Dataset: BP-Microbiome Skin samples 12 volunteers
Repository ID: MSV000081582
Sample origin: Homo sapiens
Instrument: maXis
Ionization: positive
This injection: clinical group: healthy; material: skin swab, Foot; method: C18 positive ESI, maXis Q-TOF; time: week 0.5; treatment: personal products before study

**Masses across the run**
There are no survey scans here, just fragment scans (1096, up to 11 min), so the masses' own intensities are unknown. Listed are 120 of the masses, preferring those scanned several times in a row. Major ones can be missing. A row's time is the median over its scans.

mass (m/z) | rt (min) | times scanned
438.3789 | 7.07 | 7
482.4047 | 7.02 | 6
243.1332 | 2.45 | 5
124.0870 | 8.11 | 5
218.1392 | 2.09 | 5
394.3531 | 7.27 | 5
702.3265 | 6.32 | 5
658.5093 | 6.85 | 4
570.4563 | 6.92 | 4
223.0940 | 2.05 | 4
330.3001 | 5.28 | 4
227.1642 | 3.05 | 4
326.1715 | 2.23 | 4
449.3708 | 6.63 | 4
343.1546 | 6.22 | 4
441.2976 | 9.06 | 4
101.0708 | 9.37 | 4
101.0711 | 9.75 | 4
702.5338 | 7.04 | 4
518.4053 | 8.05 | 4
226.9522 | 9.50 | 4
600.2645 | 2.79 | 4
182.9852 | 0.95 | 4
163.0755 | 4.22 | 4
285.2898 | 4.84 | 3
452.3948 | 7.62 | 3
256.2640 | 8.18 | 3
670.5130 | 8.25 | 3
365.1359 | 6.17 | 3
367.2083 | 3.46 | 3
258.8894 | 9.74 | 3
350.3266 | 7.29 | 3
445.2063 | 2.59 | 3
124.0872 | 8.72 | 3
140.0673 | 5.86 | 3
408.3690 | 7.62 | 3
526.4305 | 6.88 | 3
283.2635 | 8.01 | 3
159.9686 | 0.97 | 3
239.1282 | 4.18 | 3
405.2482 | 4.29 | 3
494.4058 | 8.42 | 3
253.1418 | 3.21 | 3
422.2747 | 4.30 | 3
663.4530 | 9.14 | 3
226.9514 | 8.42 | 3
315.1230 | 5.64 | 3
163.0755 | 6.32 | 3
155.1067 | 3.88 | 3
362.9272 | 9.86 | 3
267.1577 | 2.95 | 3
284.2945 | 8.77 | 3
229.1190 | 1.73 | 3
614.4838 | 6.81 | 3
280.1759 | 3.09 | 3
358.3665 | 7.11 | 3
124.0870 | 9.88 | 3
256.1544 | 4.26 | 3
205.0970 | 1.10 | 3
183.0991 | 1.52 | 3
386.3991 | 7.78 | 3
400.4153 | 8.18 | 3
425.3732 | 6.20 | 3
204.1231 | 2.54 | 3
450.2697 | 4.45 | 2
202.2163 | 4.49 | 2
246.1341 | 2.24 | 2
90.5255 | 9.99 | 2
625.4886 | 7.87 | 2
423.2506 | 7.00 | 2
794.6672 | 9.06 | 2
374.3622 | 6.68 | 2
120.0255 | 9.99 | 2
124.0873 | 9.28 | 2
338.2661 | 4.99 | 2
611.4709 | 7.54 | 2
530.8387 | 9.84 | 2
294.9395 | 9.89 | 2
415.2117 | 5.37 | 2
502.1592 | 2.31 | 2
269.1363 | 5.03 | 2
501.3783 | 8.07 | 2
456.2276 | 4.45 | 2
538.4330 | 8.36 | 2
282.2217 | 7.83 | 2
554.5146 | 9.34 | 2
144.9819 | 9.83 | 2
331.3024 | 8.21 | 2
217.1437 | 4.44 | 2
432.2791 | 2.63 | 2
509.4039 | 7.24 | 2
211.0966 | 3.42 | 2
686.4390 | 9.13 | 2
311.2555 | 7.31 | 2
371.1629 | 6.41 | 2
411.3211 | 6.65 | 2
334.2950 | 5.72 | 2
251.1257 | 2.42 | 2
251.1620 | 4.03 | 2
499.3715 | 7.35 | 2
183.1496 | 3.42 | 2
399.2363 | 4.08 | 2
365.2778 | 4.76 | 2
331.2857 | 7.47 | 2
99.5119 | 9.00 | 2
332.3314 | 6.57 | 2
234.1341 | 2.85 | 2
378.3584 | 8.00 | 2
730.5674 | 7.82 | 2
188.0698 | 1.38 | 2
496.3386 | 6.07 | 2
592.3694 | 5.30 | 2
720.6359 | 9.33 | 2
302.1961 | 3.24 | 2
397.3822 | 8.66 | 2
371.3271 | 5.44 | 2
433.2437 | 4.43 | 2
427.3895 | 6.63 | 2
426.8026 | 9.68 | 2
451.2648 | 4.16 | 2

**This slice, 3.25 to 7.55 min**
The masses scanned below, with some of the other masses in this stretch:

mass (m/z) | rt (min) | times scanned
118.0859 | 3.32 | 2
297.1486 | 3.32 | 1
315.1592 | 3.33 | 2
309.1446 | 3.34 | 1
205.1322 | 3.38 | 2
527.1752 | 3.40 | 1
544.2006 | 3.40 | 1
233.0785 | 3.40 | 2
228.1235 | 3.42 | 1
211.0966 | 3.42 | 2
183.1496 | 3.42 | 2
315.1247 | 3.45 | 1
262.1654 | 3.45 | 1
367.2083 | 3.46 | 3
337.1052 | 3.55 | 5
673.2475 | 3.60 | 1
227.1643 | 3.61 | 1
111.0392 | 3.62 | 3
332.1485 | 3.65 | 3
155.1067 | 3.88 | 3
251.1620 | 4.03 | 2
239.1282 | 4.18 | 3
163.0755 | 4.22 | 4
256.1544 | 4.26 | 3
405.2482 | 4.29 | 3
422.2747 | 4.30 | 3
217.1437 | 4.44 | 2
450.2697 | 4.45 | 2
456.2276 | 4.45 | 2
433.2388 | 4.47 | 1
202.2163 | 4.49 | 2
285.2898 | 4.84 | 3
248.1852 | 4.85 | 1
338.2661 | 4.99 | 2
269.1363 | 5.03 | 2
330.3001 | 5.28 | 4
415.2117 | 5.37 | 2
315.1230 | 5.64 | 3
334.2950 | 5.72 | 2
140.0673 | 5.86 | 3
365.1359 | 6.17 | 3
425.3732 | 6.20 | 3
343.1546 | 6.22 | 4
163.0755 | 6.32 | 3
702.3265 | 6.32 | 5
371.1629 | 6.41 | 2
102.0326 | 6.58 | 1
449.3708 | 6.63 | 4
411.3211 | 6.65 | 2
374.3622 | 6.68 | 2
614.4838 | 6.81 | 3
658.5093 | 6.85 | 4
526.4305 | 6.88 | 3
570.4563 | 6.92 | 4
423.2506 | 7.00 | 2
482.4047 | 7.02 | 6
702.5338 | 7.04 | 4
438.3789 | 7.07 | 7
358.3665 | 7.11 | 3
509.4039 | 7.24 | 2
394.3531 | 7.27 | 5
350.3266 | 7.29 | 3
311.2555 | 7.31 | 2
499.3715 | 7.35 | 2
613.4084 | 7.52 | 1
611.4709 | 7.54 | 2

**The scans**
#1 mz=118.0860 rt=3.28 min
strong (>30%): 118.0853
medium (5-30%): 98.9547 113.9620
Best ion formula, uncertain: C5H12NO2+. A better scan would help confirm this.

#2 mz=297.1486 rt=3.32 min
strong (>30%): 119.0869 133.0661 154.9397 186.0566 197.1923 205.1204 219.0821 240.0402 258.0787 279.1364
Mass differences fit H2O to 279.1364. Best ion formula, uncertain: C19H21O3+. May be an in-source fragment. Some main peaks are unassigned, so the spectrum may be mixed.

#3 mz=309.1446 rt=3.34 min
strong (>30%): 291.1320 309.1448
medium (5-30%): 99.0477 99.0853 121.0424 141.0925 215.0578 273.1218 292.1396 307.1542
Mass differences fit H2O to 291.1320, 2 H2O to 273.1218. Likely formula C15H20N2O5 ([M+H]+, ion C15H21N2O5+). A better scan would help confirm this. Confidence 0.78.

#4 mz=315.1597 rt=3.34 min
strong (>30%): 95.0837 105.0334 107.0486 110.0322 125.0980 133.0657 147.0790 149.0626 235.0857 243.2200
Assigned product ions: 147.0790 C10H11O+, 133.0657 C9H9O+, 107.0486 C7H7O+. Composition C19H23O4+; not identified further. May be an in-source fragment. Some main peaks are unassigned, so the spectrum may be mixed.

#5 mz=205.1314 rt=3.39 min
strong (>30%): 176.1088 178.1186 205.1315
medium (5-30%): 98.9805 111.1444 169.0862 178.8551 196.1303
Best ion formula, uncertain: C10H18N2NaO+. A better scan would help confirm this.

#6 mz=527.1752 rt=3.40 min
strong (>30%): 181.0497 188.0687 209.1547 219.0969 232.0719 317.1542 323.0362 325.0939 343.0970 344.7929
Composition C24H31O13+; not identified further. A better scan would help confirm this. Some main peaks are unassigned, so the spectrum may be mixed.

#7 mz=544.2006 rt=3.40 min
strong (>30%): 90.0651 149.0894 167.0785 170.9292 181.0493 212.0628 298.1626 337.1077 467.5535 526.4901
Best ion formula, uncertain: C24H34NO13+. A better scan would help confirm this. Some main peaks are unassigned, so the spectrum may be mixed.

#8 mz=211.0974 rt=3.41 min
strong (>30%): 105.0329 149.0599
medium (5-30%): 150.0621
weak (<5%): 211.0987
Likely 2-(2-Hydroxyethoxy)ethyl benzoate, O=C(OCCOCCO)c1ccccc1 (C11H14O4, [M+H]+). Confidence 0.77. Likely class: Benzene and substituted derivatives. A better scan would help confirm this.
Chance of each structure for C11H14O4 [M+H]+:
  2-(2-Hydroxyethoxy)ethyl benzoate, O=C(OCCOCCO)c1ccccc1: 0.77
  none of these: 0.23

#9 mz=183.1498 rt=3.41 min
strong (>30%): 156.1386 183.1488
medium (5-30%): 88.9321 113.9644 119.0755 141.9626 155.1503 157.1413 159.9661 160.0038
Mass differences fit HCN to 156.1386. Composition C10H19N2O+; not identified further. A better scan would help confirm this.

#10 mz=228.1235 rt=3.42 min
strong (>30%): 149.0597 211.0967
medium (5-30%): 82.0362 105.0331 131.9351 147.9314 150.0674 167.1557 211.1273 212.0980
Comes out with scan 8, and the two masses fit one molecule, C11H14O4, as [M+H]+ there and [M+NH4]+ here. Mass differences fit NH3 to 211.0967. Likely 2-(2-Hydroxyethoxy)ethyl benzoate, O=C(OCCOCCO)c1ccccc1 (C11H14O4, [M+NH4]+). Confidence 0.78. Likely class: Benzene and substituted derivatives. A better scan would help confirm this.
Chance of each structure for C11H14O4 [M+NH4]+:
  2-(2-Hydroxyethoxy)ethyl benzoate, O=C(OCCOCCO)c1ccccc1: 0.78
  none of these: 0.22

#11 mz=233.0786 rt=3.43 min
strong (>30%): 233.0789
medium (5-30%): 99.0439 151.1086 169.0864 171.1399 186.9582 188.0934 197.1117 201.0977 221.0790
Best ion formula, uncertain: C11H14NaO4+. This ion alone may not settle the call.

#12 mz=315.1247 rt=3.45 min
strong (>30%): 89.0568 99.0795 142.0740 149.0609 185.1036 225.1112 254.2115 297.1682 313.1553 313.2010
Best ion formula, uncertain: C18H19O5+. A better scan would help confirm this. Some main peaks are unassigned, so the spectrum may be mixed.

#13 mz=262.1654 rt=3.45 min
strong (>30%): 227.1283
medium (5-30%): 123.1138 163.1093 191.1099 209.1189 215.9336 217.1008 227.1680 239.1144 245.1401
Mass differences fit NH3 to 245.1401, H2O + NH3 to 227.1283. Best ion formula, uncertain: C12H24NO5+. A better scan would help confirm this. Confidence 0.77.

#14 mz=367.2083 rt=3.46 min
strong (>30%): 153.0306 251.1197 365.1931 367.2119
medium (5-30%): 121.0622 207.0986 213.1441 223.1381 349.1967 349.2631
Mass differences fit H2O to 349.1967. Likely formula C16H26N6O4 ([M+H]+, ion C16H27N6O4+). A better scan would help confirm this. Confidence 0.70.
Chance of each structure for C16H26N6O4 [M+H]+:
  CC1CN(c2nc(N)c([N+](=O)[O-])c(N3CC(C)OC(C)C3)n2)CC(C)O1: 0.24
  none of these: 0.76

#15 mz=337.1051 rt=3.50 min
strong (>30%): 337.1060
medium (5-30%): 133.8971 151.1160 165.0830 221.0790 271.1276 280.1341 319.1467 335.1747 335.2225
Best ion formula, uncertain: C18H18NaO5+. This ion alone may not settle the call. Some main peaks are unassigned, so the spectrum may be mixed.

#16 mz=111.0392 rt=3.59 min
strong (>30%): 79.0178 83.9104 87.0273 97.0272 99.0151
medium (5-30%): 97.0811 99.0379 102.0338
No confident match or formula.

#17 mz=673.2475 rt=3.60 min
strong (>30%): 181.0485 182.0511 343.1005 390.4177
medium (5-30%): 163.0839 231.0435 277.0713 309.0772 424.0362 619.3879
Best ion formula, uncertain: C32H42NaO14+. A better scan would help confirm this. Confidence 0.80.

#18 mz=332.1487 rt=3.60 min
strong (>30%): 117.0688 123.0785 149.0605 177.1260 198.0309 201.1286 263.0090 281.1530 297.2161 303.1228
Best ion formula, uncertain: C18H22NO5+. Confidence 0.54.

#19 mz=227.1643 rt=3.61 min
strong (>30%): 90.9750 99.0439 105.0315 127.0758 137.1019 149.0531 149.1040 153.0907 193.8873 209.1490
Best ion formula, uncertain: C13H23O3+. Some main peaks are unassigned, so the spectrum may be mixed.

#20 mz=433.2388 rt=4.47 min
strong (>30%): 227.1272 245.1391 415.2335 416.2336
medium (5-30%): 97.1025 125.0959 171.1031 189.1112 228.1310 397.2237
Best ion formula, uncertain: C21H37O9+.

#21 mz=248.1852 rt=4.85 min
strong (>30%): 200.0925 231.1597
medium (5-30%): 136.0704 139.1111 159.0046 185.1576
Mass differences fit NH3 to 231.1597. Best ion formula, uncertain: C12H26NO4+. This ion alone may not settle the call. Confidence 0.79.

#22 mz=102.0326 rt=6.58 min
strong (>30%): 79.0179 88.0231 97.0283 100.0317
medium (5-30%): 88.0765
Not annotated.

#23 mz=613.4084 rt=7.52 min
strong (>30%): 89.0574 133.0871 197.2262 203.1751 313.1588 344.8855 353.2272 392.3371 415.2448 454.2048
Best ion formula, uncertain: C35H58NaO7+. This ion alone may not settle the call. Some main peaks are unassigned, so the spectrum may be mixed.

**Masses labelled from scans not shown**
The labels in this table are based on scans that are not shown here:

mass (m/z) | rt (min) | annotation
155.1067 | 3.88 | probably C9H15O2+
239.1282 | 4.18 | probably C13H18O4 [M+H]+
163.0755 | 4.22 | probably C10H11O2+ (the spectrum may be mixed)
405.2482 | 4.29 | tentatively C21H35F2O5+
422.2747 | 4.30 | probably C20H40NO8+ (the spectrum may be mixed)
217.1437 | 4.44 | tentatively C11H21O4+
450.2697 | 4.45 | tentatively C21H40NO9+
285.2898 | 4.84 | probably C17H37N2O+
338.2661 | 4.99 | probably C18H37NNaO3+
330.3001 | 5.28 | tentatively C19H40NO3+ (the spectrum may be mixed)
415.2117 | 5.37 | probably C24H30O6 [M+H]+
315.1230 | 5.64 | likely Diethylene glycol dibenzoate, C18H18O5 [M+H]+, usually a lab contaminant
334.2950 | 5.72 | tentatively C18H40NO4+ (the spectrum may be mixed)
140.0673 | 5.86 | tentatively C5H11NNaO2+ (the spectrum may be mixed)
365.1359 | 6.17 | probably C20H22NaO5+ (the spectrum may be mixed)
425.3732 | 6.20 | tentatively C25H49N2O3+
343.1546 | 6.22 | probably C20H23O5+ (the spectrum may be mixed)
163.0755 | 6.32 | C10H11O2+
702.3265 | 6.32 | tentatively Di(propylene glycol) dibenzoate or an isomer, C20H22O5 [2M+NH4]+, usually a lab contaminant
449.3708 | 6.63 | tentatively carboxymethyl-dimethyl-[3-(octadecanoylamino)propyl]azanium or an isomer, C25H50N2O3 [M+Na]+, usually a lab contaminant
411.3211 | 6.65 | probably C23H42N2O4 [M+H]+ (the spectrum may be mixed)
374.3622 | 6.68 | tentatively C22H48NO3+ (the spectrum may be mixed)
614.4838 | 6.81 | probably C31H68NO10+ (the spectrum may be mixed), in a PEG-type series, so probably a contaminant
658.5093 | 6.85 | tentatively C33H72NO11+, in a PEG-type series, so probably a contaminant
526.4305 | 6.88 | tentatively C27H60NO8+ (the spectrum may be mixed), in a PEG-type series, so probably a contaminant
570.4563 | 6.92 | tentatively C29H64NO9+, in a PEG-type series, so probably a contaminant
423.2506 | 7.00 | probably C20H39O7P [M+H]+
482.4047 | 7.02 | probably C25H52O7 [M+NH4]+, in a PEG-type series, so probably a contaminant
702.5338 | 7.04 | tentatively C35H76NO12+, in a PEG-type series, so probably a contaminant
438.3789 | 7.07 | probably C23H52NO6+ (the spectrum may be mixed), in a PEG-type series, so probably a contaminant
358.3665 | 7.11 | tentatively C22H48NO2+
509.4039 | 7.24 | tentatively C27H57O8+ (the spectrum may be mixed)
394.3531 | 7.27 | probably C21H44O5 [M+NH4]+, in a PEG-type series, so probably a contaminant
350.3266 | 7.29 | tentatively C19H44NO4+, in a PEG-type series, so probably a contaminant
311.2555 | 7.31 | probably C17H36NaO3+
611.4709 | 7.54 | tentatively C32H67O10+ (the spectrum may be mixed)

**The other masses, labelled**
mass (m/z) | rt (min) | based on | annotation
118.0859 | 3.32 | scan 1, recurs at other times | tentatively C5H12NO2+ (perhaps background, or a peak's tail)
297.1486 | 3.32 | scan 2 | tentatively C19H21O3+ (the spectrum may be mixed)
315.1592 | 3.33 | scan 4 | probably C19H23O4+ (the spectrum may be mixed)
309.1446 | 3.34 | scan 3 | probably C15H20N2O5 [M+H]+
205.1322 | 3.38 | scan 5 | tentatively C10H18N2NaO+
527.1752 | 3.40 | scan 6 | probably C24H31O13+ (the spectrum may be mixed)
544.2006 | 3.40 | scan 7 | tentatively C24H34NO13+ (the spectrum may be mixed)
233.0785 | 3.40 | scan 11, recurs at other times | tentatively C11H14NaO4+ (perhaps background, or a peak's tail)
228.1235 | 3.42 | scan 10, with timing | probably [M+NH4]+ of the molecule that gives 211.0966 (likely 2-(2-Hydroxyethoxy)ethyl benzoate), usually a lab contaminant
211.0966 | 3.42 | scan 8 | likely 2-(2-Hydroxyethoxy)ethyl benzoate, C11H14O4 [M+H]+, usually a lab contaminant
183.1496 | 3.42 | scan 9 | probably C10H19N2O+
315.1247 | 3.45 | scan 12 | tentatively C18H19O5+ (the spectrum may be mixed)
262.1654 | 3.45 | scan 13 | tentatively C12H24NO5+
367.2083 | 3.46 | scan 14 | probably C16H26N6O4 [M+H]+
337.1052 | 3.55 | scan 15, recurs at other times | tentatively C18H18NaO5+ (the spectrum may be mixed) (perhaps background, or a peak's tail)
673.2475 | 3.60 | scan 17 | tentatively C32H42NaO14+
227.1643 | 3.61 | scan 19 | tentatively C13H23O3+ (the spectrum may be mixed)
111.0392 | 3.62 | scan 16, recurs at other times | unknown (perhaps background, or a peak's tail)
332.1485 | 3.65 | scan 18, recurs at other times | tentatively C18H22NO5+ (perhaps background, or a peak's tail)
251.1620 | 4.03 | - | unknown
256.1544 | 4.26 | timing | probably [M+NH4]+ of the molecule that gives 239.1282 (C13H18O4)
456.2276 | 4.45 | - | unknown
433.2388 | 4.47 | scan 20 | tentatively C21H37O9+
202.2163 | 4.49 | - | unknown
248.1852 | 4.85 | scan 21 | tentatively C12H26NO4+
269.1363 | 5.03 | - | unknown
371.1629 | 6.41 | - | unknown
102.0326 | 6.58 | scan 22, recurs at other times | unknown (perhaps background, or a peak's tail)
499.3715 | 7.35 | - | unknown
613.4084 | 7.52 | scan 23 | tentatively C35H58NaO7+ (the spectrum may be mixed)

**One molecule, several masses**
- At 3.42 min, 2 masses probably come from one molecule, likely 2-(2-Hydroxyethoxy)ethyl benzoate (C11H14O4), usually a lab contaminant: 211.0966 [M+H]+ and 228.1235 [M+NH4]+.
- At 4.18 min, 2 masses probably come from one molecule, C13H18O4: 239.1282 [M+H]+ and 256.1544 [M+NH4]+.